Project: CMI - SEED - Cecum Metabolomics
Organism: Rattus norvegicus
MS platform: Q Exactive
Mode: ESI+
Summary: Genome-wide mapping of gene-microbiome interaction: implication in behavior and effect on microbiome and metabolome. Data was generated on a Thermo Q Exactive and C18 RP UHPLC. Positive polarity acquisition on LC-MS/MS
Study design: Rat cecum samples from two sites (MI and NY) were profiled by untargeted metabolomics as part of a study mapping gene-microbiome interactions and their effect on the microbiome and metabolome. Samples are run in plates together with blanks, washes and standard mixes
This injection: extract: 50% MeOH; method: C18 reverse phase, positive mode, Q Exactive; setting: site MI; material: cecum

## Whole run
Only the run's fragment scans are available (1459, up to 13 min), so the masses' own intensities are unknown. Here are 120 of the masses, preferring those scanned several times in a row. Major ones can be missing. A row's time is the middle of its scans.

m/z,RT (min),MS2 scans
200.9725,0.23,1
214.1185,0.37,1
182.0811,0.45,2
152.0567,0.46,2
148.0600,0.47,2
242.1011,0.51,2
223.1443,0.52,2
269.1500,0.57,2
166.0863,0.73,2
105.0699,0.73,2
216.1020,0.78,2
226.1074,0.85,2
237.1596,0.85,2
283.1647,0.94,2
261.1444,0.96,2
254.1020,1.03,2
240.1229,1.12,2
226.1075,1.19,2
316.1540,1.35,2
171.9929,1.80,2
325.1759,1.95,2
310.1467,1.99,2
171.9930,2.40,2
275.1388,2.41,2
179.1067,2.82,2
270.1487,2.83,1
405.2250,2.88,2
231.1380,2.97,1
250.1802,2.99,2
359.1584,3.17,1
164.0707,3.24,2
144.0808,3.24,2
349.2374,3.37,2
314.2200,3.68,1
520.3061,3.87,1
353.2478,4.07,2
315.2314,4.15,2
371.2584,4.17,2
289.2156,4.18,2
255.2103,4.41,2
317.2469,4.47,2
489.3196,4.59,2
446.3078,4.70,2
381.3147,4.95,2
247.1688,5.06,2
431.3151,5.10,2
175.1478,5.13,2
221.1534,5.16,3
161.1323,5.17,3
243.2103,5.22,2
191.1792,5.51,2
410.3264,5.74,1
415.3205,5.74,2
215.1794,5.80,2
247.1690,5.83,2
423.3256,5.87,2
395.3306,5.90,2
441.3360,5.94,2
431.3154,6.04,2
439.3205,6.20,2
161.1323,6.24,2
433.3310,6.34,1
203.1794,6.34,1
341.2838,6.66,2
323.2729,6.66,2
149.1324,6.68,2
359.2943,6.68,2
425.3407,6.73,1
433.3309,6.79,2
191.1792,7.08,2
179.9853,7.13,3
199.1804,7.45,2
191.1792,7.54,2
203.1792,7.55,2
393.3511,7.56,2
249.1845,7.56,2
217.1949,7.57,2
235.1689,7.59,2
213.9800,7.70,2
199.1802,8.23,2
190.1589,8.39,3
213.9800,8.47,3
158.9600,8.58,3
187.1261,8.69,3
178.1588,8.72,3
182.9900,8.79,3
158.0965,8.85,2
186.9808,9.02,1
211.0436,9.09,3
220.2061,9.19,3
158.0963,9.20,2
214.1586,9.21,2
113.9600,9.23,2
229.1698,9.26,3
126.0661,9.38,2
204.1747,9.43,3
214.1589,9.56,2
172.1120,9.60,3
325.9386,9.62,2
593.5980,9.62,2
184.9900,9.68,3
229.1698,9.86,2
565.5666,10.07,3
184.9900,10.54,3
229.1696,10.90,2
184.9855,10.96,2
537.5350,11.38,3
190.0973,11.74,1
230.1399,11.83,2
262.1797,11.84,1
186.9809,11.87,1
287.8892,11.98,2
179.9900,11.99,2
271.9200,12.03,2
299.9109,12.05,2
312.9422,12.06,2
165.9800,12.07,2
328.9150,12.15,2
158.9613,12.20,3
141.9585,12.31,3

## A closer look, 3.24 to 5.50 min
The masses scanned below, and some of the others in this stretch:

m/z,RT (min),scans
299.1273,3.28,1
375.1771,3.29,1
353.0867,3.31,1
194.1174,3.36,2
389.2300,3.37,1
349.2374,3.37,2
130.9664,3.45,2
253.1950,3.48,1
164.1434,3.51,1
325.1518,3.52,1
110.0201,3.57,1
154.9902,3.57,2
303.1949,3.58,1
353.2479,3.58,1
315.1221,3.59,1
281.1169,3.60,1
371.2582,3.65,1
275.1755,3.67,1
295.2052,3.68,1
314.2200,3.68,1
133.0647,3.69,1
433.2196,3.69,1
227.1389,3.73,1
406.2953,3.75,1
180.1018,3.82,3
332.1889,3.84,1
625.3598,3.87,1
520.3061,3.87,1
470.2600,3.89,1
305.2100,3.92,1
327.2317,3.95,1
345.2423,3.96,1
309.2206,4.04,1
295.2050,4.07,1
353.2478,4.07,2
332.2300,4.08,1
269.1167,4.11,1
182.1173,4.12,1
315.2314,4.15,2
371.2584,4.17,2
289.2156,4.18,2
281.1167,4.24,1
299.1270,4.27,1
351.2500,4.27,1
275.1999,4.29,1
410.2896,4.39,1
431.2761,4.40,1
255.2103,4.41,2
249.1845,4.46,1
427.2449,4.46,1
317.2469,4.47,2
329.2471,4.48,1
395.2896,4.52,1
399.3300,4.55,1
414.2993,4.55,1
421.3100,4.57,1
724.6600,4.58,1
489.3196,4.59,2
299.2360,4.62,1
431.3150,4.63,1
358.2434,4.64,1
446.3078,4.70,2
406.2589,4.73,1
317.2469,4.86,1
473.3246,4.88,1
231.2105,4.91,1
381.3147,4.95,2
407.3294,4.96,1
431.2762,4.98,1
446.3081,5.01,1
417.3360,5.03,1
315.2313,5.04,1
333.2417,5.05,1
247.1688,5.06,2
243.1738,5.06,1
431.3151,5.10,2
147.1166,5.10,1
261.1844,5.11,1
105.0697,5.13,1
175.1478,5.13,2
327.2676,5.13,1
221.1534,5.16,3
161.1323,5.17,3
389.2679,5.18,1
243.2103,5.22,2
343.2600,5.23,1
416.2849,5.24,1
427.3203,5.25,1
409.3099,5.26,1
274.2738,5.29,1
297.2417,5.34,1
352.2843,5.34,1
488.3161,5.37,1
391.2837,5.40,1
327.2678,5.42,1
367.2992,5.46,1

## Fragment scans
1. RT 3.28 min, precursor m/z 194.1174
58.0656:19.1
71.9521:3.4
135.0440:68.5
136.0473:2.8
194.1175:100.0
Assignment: Tentatively (4-carboxyphenyl)methyl-trimethylazanium, C[N+](C)(C)Cc1ccc(C(=O)O)cc1 (C11H16NO2, [M]+).
Structure candidates for C11H16NO2 [M]+, most likely first: (4-carboxyphenyl)methyl-trimethylazanium, C[N+](C)(C)Cc1ccc(C(=O)O)cc1 (0.58) | (3-carboxyphenyl)methyl-trimethylazanium, C[N+](C)(C)Cc1cccc(C(=O)O)c1 (0.06) | none of these (0.36)
Peak assignments: 194.1175 C11H16NO2+ precursor | 135.0440 C8H7O2+ loss of C3H9N | 58.0656 C3H8N+

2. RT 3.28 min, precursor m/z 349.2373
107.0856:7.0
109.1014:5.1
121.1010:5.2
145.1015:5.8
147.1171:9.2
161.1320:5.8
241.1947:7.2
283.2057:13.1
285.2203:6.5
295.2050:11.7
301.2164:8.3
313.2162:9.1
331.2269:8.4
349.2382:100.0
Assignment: Tentatively Alfadolone, CC12CC(=O)C3C(CCC4CC(O)CCC43C)C1CCC2C(=O)CO (C21H32O4, [M+H]+).
Structure candidates for C21H32O4 [M+H]+, most likely first: Alfadolone, CC12CC(=O)C3C(CCC4CC(O)CCC43C)C1CCC2C(=O)CO (0.60) | CC(=O)C1(O)CCC2C3CCC4CC(O)CCC4(C)C3C(=O)CC21C (0.07) | CC12CCCCC1CCC1C2C2CC3(C(O)O2)C(C(=O)CO)CCC13 (0.05) | CC12CCC(O)CC1CCC1C2C(=O)CC2(C)C1CCC(=O)C2(C)O (0.04) | none of these (0.24)
Peak assignments: 349.2382 C21H33O4+ precursor | 331.2269 C21H31O3+ loss of H2O | 313.2162 C21H29O2+ loss of 2 H2O | 301.2164 C20H29O2+ loss of CH4O2 | 295.2050 C21H27O+ loss of 3 H2O | 285.2203 C20H29O+ loss of CH2O2 + H2O | 283.2057 C20H27O+ | 241.1947 C18H25+ | 161.1320 C12H17+ | 147.1171 C11H15+ | 145.1015 C11H13+ | 121.1010 C9H13+ | 109.1014 C8H13+ | 107.0856 C8H11+

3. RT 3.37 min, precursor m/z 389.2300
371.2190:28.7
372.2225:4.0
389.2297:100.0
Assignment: Tentatively Arbaprostil, CCCCCC(C)(O)C=CC1C(O)CC(=O)C1CC=CCCCC(=O)O (C21H34O5, [M+Na]+).
Structure candidates for C21H34O5 [M+Na]+, most likely first: Arbaprostil, CCCCCC(C)(O)C=CC1C(O)CC(=O)C1CC=CCCCC(=O)O (0.65) | Prostaglandin E2 methyl ester, CCCCCC(O)C=CC1C(O)CC(=O)C1CC=CCCCC(=O)OC (0.04) | CCCCCC(O)C=CC1C(CCCCCCC(=O)O)=C(C=O)CC1O (0.03) | none of these (0.28)
Peak assignments: 389.2297 C21H34NaO5+ precursor | 371.2190 C21H32NaO4+ loss of H2O

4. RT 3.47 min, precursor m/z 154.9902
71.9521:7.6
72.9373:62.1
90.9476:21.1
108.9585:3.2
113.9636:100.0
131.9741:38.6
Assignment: Reads as inorganic or metal-containing ion.

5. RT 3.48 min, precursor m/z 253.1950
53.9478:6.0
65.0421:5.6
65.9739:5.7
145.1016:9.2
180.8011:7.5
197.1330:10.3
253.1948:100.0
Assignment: Best ion formula, uncertain: C19H25+. A better scan would help confirm this.

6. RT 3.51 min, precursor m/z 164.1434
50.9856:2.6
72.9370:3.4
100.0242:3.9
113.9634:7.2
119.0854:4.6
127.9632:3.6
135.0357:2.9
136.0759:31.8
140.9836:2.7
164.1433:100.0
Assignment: Ion formula C11H18N+; adduct and structure open. A better scan would help confirm this.

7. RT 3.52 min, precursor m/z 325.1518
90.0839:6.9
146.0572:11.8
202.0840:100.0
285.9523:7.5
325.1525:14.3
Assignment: C17H22N2NaO3+; most likely C17H22N2O3 as [M+Na]+. No structure assigned.
Structure candidates for C17H22N2O3 [M+Na]+, most likely first: trichostatin A, CC(C=CC(=O)NO)=CC(C)C(=O)c1ccc(N(C)C)cc1 (0.11) | none of these (0.89)
Peak assignments: 325.1525 C17H22N2NaO3+ precursor | 202.0840 C10H13NNaO2+ | 146.0572 C7H9NNaO+

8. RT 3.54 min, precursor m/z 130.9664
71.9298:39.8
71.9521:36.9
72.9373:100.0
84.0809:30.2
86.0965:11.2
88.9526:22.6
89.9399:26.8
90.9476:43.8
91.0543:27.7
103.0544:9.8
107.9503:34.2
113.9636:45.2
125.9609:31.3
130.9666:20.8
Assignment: Reads as inorganic or metal-containing ion.

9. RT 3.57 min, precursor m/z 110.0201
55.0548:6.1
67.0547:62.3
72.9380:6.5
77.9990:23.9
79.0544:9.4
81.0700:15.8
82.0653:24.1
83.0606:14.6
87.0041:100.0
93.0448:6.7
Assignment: Reads as inorganic or metal-containing ion. A better scan would help confirm this.

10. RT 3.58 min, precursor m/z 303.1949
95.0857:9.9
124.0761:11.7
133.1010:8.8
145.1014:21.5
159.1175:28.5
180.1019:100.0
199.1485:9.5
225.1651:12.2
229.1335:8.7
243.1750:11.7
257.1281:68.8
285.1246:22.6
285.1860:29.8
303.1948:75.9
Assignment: Ion formula C19H27O3+; adduct and structure open. A better scan would help confirm this. Much of the strong signal is not assigned to this ion.

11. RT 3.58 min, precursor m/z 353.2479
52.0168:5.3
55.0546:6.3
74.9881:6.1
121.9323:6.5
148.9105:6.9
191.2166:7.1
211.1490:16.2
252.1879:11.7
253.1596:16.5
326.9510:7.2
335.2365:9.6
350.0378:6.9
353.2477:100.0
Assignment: Best ion formula, uncertain: C24H33O2+.
Structure candidates, most likely first: 3-oxochola-4,6-dien-24-oate, CC(CCC(=O)O)C1CCC2C3C=CC4=CC(=O)CCC4(C)C3CCC12C as [M+H-H2O]+ (0.12) | C=CC1CC2=CC(=O)CCC2C2CCC3(CC)C(CCC34C=CCO4)C12 as [M+H]+ (0.04) | none of these (0.84)
Peak assignments: 353.2477 C24H33O2+ precursor | 335.2365 C24H31O+ loss of H2O | 253.1596 C18H21O+ | 252.1879 C19H24+• | 211.1490 C16H19+ | 55.0546 C4H7+

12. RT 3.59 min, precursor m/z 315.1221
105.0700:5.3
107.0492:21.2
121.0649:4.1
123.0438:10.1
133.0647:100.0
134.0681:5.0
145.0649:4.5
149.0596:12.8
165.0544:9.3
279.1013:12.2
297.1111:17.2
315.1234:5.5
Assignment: C18H19O5+; most likely C18H18O5 as [M+H]+. No structure assigned. Likely class: Furanoid lignans.
Structure candidates for C18H18O5 [M+H]+, most likely first: 5-Hydroxyenterolactone, O=C1OCC(Cc2cccc(O)c2)C1Cc1cc(O)cc(O)c1 (0.26) | 4'-Hydroxyenterolactone, O=C1OCC(Cc2ccc(O)c(O)c2)C1Cc1cccc(O)c1 (0.10) | 4-Hydroxyenterolactone, O=C1OCC(Cc2cccc(O)c2)C1Cc1ccc(O)c(O)c1 (0.08) | 6'-Hydroxyenterolactone, O=C1OCC(Cc2cc(O)ccc2O)C1Cc1cccc(O)c1 (0.04) | 6-Hydroxyenterolactone, O=C1OCC(Cc2cccc(O)c2)C1Cc1cc(O)ccc1O (0.04) | none of these (0.48)
Peak assignments: 315.1234 C18H19O5+ precursor | 297.1111 C18H17O4+ loss of H2O | 279.1013 C18H15O3+ loss of 2 H2O | 165.0544 C9H9O3+ | 149.0596 C9H9O2+ | 145.0649 C10H9O+ | 133.0647 C9H9O+ | 123.0438 C7H7O2+ | 121.0649 C8H9O+ | 107.0492 C7H7O+ | 105.0700 C8H9+

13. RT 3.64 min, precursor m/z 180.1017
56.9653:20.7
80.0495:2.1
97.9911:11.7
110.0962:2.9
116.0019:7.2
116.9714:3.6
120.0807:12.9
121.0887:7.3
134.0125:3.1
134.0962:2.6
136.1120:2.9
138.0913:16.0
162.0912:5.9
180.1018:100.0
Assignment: Ion formula C10H14NO2+; adduct and structure open.
Peak assignments: 180.1018 C10H14NO2+ precursor | 162.0912 C10H12NO+ loss of H2O | 138.0913 C8H12NO+ loss of C2H2O | 136.1120 C9H14N+ loss of CO2 | 134.0962 C9H12N+ loss of CH2O2 | 121.0887 C8H11N+• | 120.0807 C8H10N+ loss of C2H4O2 | 110.0962 C7H12N+ loss of C3H2O2 | 80.0495 C5H6N+

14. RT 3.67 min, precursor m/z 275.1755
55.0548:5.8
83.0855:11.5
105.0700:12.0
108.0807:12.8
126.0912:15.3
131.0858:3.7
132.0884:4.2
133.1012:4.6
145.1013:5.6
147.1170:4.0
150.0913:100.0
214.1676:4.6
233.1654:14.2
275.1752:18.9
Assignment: C16H23N2O2+; most likely C16H22N2O2 as [M+H]+. No structure assigned.
Peak assignments: 275.1752 C16H23N2O2+ precursor | 233.1654 C14H21N2O+ loss of C2H2O | 150.0913 C9H12NO+ | 145.1013 C11H13+ | 133.1012 C10H13+ | 126.0912 C7H12NO+ | 108.0807 C7H10N+ | 105.0700 C8H9+ | 83.0855 C6H11+ | 55.0548 C4H7+

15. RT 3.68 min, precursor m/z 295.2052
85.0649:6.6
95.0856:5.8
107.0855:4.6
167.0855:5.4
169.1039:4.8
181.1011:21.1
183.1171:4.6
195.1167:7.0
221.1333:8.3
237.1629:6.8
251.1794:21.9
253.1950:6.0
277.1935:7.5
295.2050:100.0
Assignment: Best ion formula, uncertain: C21H27O+.
Peak assignments: 295.2050 C21H27O+ precursor | 253.1950 C19H25+ loss of C2H2O | 251.1794 C19H23+ loss of C2H4O | 237.1629 C18H21+ loss of C3H6O | 221.1333 C17H17+ loss of C4H10O | 195.1167 C15H15+ | 183.1171 C14H15+ | 181.1011 C14H13+ | 167.0855 C13H11+ | 107.0855 C8H11+ | 95.0856 C7H11+ | 85.0649 C5H9O+

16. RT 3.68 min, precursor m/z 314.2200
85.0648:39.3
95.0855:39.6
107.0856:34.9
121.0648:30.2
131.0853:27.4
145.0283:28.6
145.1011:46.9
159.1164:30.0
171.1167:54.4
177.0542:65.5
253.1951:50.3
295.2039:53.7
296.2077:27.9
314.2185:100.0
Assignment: Low-mass fragments fit 159.1164 C12H15+, 145.1011 C11H13+, 131.0853 C10H11+, 121.0648 C8H9O+, 107.0856 C8H11+, 95.0855 C7H11+, 85.0648 C5H9O+.

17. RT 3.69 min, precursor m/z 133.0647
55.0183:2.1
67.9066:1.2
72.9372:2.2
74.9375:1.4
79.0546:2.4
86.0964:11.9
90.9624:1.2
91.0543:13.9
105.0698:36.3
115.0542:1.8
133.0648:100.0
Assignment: Mass differences fit CO to 105.0698, C2H2O to 91.0543. Low-mass fragments fit 115.0542 C9H7+, 105.0698 C8H9+, 91.0543 C7H7+, 86.0964 C5H12N+, 79.0546 C6H7+, 55.0183 C3H3O+.

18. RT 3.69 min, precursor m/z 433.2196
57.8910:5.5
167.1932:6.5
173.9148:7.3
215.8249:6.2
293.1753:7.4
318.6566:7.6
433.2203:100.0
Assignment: C22H34NaO7+; most likely C22H34O7 as [M+Na]+. No structure assigned.

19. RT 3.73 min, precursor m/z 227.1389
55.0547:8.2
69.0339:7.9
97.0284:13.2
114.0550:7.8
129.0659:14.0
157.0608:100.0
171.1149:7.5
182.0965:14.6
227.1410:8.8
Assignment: Likely pentobarbital, CCCC(C)C1(CC)C(=O)NC(=O)NC1=O (C11H18N2O3, [M+H]+).
Structure candidates for C11H18N2O3 [M+H]+, most likely first: pentobarbital, CCCC(C)C1(CC)C(=O)NC(=O)NC1=O (0.72) | none of these (0.28)
Peak assignments: 227.1410 C11H19N2O3+ precursor | 157.0608 C6H9N2O3+ loss of C5H10 | 129.0659 C5H9N2O2+ loss of C6H10O | 114.0550 C5H8NO2+ | 97.0284 C5H5O2+ | 69.0339 C4H5O+ | 55.0547 C4H7+

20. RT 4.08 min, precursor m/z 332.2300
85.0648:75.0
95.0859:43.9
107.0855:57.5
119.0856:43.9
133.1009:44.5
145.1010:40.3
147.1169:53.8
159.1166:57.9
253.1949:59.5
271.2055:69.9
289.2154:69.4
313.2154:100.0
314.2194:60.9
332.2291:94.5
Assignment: C21H31O3+; most likely C21H30O3 as [M+H]+. No structure assigned. What was isolated is the M+1 isotope of that ion.

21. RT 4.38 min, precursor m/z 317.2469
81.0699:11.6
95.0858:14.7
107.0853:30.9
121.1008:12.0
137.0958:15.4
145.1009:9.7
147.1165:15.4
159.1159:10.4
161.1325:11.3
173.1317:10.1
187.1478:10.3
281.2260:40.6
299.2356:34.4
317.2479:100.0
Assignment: C21H33O2+; most likely C21H32O2 as [M+H]+. No structure assigned. Likely class: Steroids and steroid derivatives.
Structure candidates for C21H32O2 [M+H]+, most likely first: 5beta-pregnan-3,20-dione, CC(=O)C1CCC2C3CCC4CC(=O)CCC4(C)C3CCC12C (0.37) | CC1=C2CC(O)CCC2(C)C2CCC3(C)C(=O)C(C)CC3C2C1 (0.11) | CC1=C2CCC3C(CCC4(C)C3CCC4(C)O)C2(C)CCC1=O (0.05) | Aglawone, CC=C1C(=O)CC2C3CCC4CC(O)CCC4(C)C3CCC12C (0.04) | CC(=O)C1(C)CCC2C3CCC4CC(O)CCC45C(CC21C)C35 (0.04) | none of these (0.39)
Peak assignments: 317.2479 C21H33O2+ precursor | 299.2356 C21H31O+ loss of H2O | 281.2260 C21H29+ loss of 2 H2O | 187.1478 C14H19+ | 173.1317 C13H17+ | 161.1325 C12H17+ | 159.1159 C12H15+ | 147.1165 C11H15+ | 145.1009 C11H13+ | 137.0958 C9H13O+ | 121.1008 C9H13+ | 107.0853 C8H11+ | 95.0858 C7H11+ | 81.0699 C6H9+

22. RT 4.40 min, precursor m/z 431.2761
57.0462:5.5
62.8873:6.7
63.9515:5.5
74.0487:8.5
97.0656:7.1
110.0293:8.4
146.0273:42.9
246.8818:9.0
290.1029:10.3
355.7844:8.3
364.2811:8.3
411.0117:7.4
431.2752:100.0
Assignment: Best ion formula, uncertain: C24H40NaO5+. A better scan would help confirm this.

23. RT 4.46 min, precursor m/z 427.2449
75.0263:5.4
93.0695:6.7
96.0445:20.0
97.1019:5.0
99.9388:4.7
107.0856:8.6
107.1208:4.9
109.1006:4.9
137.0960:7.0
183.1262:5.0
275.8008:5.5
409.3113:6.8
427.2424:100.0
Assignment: Low-mass fragments fit 137.0960 C9H13O+, 109.1006 C8H13+, 107.0856 C8H11+, 96.0445 C5H6NO+, 93.0695 C7H9+.

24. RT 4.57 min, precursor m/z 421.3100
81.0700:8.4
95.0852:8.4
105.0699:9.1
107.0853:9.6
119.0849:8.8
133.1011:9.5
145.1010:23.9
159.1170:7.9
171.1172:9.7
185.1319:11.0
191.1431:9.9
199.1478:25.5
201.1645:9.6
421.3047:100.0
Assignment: Ranked ion formulas (unconfirmed): C29H41O2+, score 0.80. Assuming C29H41O2+: fragments: 201.1645 C15H21+, 199.1478 C15H19+, 191.1431 C13H19O+, 185.1319 C14H17+, 171.1172 C13H15+, 159.1170 C12H15+, 145.1010 C11H13+, 133.1011 C10H13+, 119.0849 C9H11+, 107.0853 C8H11+, 105.0699 C8H9+, 95.0852 C7H11+, 81.0700 C6H9+. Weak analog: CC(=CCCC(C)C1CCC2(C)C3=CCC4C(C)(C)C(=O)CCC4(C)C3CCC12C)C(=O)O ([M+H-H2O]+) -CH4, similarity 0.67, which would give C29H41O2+.

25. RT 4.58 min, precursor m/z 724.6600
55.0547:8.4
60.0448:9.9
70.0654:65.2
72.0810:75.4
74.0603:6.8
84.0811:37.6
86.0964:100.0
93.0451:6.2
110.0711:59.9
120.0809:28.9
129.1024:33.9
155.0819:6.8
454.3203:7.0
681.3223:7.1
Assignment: Low-mass fragments fit 155.0819 C7H11N2O2+, 129.1024 C6H13N2O+, 120.0809 C8H10N+, 110.0711 C5H8N3+, 93.0451 C5H5N2+, 86.0964 C5H12N+, 84.0811 C5H10N+, 74.0603 C3H8NO+, 72.0810 C4H10N+, 70.0654 C4H8N+, 60.0448 C2H6NO+, 55.0547 C4H7+.

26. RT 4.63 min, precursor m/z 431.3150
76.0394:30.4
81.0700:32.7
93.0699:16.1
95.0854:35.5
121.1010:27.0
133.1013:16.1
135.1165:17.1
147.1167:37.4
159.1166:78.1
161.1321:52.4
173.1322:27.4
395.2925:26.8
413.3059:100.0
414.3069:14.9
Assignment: Ion formula C27H43O4+; adduct and structure open.
Peak assignments: 413.3059 C27H41O3+ loss of H2O | 173.1322 C13H17+ | 161.1321 C12H17+ | 159.1166 C12H15+ | 147.1167 C11H15+ | 135.1165 C10H15+ | 133.1013 C10H13+ | 121.1010 C9H13+ | 95.0854 C7H11+ | 93.0699 C7H9+ | 81.0700 C6H9+

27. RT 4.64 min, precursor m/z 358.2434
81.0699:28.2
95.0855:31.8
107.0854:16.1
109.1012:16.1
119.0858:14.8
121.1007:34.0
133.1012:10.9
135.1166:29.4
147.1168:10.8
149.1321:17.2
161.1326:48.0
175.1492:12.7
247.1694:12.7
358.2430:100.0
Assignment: Best ion formula, uncertain: C15H36NO8+. The call may need more than this one scan.
Structure candidates for C15H32O8 [M+NH4]+, most likely first: COCCOCCOCCOCCOCCOCCOCCO (0.13) | OCCCOCCOCCOCCOCCOCCOCCO (0.11) | CC(O)COCCOCCOCCOCCOCCOCCO (0.04) | none of these (0.72)
Peak assignments: 358.2430 C15H36NO8+ precursor | 161.1326 C12H17+ | 149.1321 C11H17+ | 147.1168 C11H15+ | 135.1166 C10H15+ | 133.1012 C10H13+ | 121.1007 C9H13+ | 119.0858 C9H11+ | 109.1012 C8H13+ | 107.0854 C8H11+ | 95.0855 C7H11+ | 81.0699 C6H9+

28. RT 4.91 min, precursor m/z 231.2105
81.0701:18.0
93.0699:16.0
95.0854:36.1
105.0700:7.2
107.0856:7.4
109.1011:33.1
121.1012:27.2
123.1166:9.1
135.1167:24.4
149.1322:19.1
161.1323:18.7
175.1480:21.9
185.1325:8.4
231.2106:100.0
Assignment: Ion formula C17H27+; adduct and structure open.
Structure candidates for C17H28O [M+H-H2O]+, most likely first: OC1(C2CCC3CCCCC3C2)C2CCCCC21 (0.11) | 8-(cyclohepten-1-yl)spiro[4.5]decan-8-ol, OC1(C2=CCCCCC2)CCC2(CCCC2)CC1 (0.05) | di(cycloocten-1-yl)methanol, OC(C1=CCCCCCC1)C1=CCCCCCC1 (0.04) | none of these (0.80)
Peak assignments: 231.2106 C17H27+ precursor | 175.1480 C13H19+ loss of C4H8 | 161.1323 C12H17+ loss of C5H10 | 149.1322 C11H17+ loss of C6H10 | 135.1167 C10H15+ loss of C7H12 | 123.1166 C9H15+ | 121.1012 C9H13+ | 109.1011 C8H13+ | 107.0856 C8H11+ | 105.0700 C8H9+ | 95.0854 C7H11+ | 93.0699 C7H9+ | 81.0701 C6H9+

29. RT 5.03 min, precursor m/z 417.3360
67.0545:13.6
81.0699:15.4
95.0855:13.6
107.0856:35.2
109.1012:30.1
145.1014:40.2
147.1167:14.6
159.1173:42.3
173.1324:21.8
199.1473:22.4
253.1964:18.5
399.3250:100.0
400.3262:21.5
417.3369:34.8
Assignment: Ion formula C27H45O3+; adduct and structure open.
Peak assignments: 417.3369 C27H45O3+ precursor | 399.3250 C27H43O2+ loss of H2O | 199.1473 C15H19+ | 173.1324 C13H17+ | 159.1173 C12H15+ | 147.1167 C11H15+ | 145.1014 C11H13+ | 109.1012 C8H13+ | 107.0856 C8H11+ | 95.0855 C7H11+ | 81.0699 C6H9+ | 67.0545 C5H7+

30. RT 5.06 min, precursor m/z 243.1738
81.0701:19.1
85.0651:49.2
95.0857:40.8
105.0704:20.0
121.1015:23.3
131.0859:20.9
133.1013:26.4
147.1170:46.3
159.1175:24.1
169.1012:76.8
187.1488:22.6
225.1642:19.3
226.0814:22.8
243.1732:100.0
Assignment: Ion formula C17H23O+; adduct and structure open.
Peak assignments: 243.1732 C17H23O+ precursor | 225.1642 C17H21+ loss of H2O | 187.1488 C14H19+ loss of C3H4O | 169.1012 C13H13+ loss of C4H10O | 159.1175 C12H15+ loss of C5H8O | 147.1170 C11H15+ loss of C6H8O | 133.1013 C10H13+ | 131.0859 C10H11+ | 121.1015 C9H13+ | 105.0704 C8H9+ | 95.0857 C7H11+ | 85.0651 C5H9O+ | 81.0701 C6H9+

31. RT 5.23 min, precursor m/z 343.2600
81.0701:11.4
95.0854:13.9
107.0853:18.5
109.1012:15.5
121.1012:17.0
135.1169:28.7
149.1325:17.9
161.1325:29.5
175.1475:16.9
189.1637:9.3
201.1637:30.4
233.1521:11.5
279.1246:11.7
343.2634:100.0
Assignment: Low-mass fragments fit 161.1325 C12H17+, 149.1325 C11H17+, 135.1169 C10H15+, 121.1012 C9H13+, 109.1012 C8H13+, 107.0853 C8H11+, 95.0854 C7H11+, 81.0701 C6H9+.

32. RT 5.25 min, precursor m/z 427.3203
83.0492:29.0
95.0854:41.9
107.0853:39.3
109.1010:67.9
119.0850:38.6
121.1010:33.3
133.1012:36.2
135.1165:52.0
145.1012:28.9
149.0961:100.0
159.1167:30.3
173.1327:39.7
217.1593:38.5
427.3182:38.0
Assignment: Ion formula C28H43O3+; adduct and structure open.
Peak assignments: 427.3182 C28H43O3+ precursor | 217.1593 C15H21O+ | 173.1327 C13H17+ | 159.1167 C12H15+ | 149.0961 C10H13O+ | 145.1012 C11H13+ | 135.1165 C10H15+ | 133.1012 C10H13+ | 121.1010 C9H13+ | 119.0850 C9H11+ | 109.1010 C8H13+ | 107.0853 C8H11+ | 95.0854 C7H11+ | 83.0492 C5H7O+

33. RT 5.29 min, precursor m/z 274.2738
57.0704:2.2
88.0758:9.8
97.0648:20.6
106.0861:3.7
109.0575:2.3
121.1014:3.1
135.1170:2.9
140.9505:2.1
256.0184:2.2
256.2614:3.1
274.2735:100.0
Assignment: Ion formula C16H36NO2+; adduct and structure open.
Peak assignments: 274.2735 C16H36NO2+ precursor | 135.1170 C10H15+ | 121.1014 C9H13+ | 97.0648 C6H9O+ | 57.0704 C4H9+

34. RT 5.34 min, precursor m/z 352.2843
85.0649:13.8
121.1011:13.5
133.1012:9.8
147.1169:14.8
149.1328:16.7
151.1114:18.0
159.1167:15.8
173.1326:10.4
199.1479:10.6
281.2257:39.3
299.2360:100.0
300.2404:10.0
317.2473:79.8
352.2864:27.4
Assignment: Ion formula C21H38NO3+; adduct and structure open. Likely class: Steroids and steroid derivatives.
Structure candidates for C21H34O3 [M+NH4]+, most likely first: CC(=O)C1CCC2C3CC(O)C4CC(O)CCC4(C)C3CCC12C (0.43) | 5alpha-pregnan-3alpha,11beta-diol-20-one, CC(=O)C1CCC2C3CCC4CC(O)CCC4(C)C3C(O)CC12C (0.23) | 3alpha,12alpha-Dihydroxy-5beta-pregnan-20-one, CC(=O)C1CCC2C3CCC4CC(O)CCC4(C)C3CC(O)C12C (0.05) | 3beta,14beta-dihydroxy-5beta-pregnane-20-one, CC(=O)C1CCC2(O)C3CCC4CC(O)CCC4(C)C3CCC12C (0.03) | CC(=O)C1CCC2C3C(O)CC4CC(O)CCC4(C)C3CCC12C (0.03) | none of these (0.23)
Peak assignments: 352.2864 C21H38NO3+ precursor | 317.2473 C21H33O2+ loss of H2O + NH3 | 299.2360 C21H31O+ loss of 2 H2O + NH3 | 281.2257 C21H29+ | 173.1326 C13H17+ | 159.1167 C12H15+ | 151.1114 C10H15O+ | 149.1328 C11H17+ | 147.1169 C11H15+ | 133.1012 C10H13+ | 121.1011 C9H13+ | 85.0649 C5H9O+

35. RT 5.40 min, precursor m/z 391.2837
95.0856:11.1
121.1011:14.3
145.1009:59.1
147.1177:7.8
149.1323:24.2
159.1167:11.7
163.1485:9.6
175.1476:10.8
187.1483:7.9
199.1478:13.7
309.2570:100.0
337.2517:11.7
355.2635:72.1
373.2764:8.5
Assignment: Level 3: C24H38O4 | [M+H]+ | 12-Ketolithocholic acid or isomer | CC(CCC(=O)O)C1CCC2C3CCC4CC(O)CCC4(C)C3CC(=O)C12C.
Peak assignments: 355.2635 C24H35O2+ loss of 2 H2O | 337.2517 C24H33O+ loss of 3 H2O | 309.2570 C23H33+ | 199.1478 C15H19+ | 187.1483 C14H19+ | 175.1476 C13H19+ | 163.1485 C12H19+ | 159.1167 C12H15+ | 149.1323 C11H17+ | 147.1177 C11H15+ | 145.1009 C11H13+ | 121.1011 C9H13+ | 95.0856 C7H11+

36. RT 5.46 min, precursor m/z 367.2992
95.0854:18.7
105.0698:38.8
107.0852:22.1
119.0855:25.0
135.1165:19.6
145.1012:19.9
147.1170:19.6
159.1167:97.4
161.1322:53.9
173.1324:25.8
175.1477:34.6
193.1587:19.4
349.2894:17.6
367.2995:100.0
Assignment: Ion formula C26H39O+; adduct and structure open.
Peak assignments: 367.2995 C26H39O+ precursor | 349.2894 C26H37+ loss of H2O | 193.1587 C13H21O+ | 175.1477 C13H19+ | 173.1324 C13H17+ | 161.1322 C12H17+ | 159.1167 C12H15+ | 147.1170 C11H15+ | 145.1012 C11H13+ | 135.1165 C10H15+ | 119.0855 C9H11+ | 107.0852 C8H11+ | 105.0698 C8H9+ | 95.0854 C7H11+

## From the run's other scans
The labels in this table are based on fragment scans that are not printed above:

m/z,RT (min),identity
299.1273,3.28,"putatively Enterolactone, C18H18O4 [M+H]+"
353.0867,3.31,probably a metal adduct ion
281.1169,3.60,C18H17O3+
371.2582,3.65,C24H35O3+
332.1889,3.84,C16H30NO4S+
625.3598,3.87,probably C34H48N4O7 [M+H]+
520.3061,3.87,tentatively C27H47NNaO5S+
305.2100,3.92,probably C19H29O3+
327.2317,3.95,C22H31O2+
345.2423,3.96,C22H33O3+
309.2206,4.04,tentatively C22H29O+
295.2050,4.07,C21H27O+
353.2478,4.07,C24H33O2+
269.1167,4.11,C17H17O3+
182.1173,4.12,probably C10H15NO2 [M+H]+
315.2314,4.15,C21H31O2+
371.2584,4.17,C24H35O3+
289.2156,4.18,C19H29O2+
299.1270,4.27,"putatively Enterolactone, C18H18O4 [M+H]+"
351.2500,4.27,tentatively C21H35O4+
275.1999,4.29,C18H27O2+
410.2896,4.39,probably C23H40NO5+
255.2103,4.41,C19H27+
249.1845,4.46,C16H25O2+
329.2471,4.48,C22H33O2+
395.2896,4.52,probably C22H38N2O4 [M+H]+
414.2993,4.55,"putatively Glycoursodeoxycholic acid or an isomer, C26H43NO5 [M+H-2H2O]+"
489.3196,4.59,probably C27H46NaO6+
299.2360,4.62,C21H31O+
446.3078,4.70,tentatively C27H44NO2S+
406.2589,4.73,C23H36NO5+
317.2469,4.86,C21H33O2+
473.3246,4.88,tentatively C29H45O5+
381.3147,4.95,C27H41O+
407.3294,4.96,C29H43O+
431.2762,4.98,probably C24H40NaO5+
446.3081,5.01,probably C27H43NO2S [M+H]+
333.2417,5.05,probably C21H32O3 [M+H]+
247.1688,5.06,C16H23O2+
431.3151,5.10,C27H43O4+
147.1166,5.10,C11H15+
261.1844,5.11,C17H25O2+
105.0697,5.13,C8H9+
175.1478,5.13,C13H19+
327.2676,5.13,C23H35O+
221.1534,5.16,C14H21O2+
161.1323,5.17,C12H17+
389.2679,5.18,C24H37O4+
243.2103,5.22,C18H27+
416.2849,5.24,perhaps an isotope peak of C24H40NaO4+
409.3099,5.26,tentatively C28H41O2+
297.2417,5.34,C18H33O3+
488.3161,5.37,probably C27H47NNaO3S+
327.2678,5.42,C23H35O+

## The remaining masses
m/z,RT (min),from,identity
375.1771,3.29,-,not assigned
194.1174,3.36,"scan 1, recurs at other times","tentatively (4-carboxyphenyl)methyl-trimethylazanium, C11H16NO2 [M]+, usually a lab contaminant (perhaps background, or a peak's tail)"
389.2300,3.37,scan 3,"tentatively Arbaprostil, C21H34O5 [M+Na]+"
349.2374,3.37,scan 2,"tentatively Alfadolone, C21H32O4 [M+H]+"
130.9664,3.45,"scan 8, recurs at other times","probably an inorganic or metal-containing ion (perhaps background, or a peak's tail)"
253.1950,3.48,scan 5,tentatively C19H25+
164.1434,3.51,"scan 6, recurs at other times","probably C11H18N+ (perhaps background, or a peak's tail)"
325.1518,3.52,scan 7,probably C17H22N2O3 [M+Na]+
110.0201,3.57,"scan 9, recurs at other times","probably an inorganic or metal-containing ion (perhaps background, or a peak's tail)"
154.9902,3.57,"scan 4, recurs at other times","probably an inorganic or metal-containing ion (perhaps background, or a peak's tail)"
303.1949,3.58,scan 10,probably C19H27O3+ (the spectrum may be mixed)
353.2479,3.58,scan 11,tentatively C24H33O2+
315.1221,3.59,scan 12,probably C18H18O5 [M+H]+
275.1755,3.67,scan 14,probably C16H22N2O2 [M+H]+
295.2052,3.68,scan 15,tentatively C21H27O+
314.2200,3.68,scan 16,not assigned
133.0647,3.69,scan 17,not assigned
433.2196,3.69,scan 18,probably C22H34O7 [M+Na]+
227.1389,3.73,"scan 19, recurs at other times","likely pentobarbital, C11H18N2O3 [M+H]+ (perhaps background, or a peak's tail)"
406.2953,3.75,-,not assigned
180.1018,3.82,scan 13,C10H14NO2+
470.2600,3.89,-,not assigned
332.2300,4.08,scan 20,perhaps an isotope peak of C21H31O3+
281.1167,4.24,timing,probably [M+H-H2O]+ of the molecule that gives 299.1270 (putatively Enterolactone)
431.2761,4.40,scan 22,tentatively C24H40NaO5+
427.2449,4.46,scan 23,not assigned
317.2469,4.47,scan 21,probably C21H32O2 [M+H]+
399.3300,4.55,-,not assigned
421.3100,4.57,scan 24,not assigned
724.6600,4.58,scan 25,not assigned
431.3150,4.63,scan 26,C27H43O4+
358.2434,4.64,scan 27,tentatively C15H36NO8+
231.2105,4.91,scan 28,C17H27+
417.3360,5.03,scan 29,C27H45O3+
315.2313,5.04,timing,probably [M+H-H2O]+ of the molecule that gives 333.2417 (C21H32O3)
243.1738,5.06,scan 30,C17H23O+
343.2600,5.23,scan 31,not assigned
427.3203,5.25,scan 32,C28H43O3+
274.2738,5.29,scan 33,C16H36NO2+
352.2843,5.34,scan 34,C21H38NO3+
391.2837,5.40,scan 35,"tentatively 12-Ketolithocholic acid or an isomer, C24H38O4 [M+H]+"
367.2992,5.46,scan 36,C26H39O+

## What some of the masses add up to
- At 4.27 min, 2 masses probably come from one molecule, putatively Enterolactone (C18H18O4): 299.1270 [M+H]+ and 281.1167 [M+H-H2O]+.
- At 5.05 min, 2 masses probably come from one molecule, C21H32O3: 333.2417 [M+H]+ and 315.2313 [M+H-H2O]+.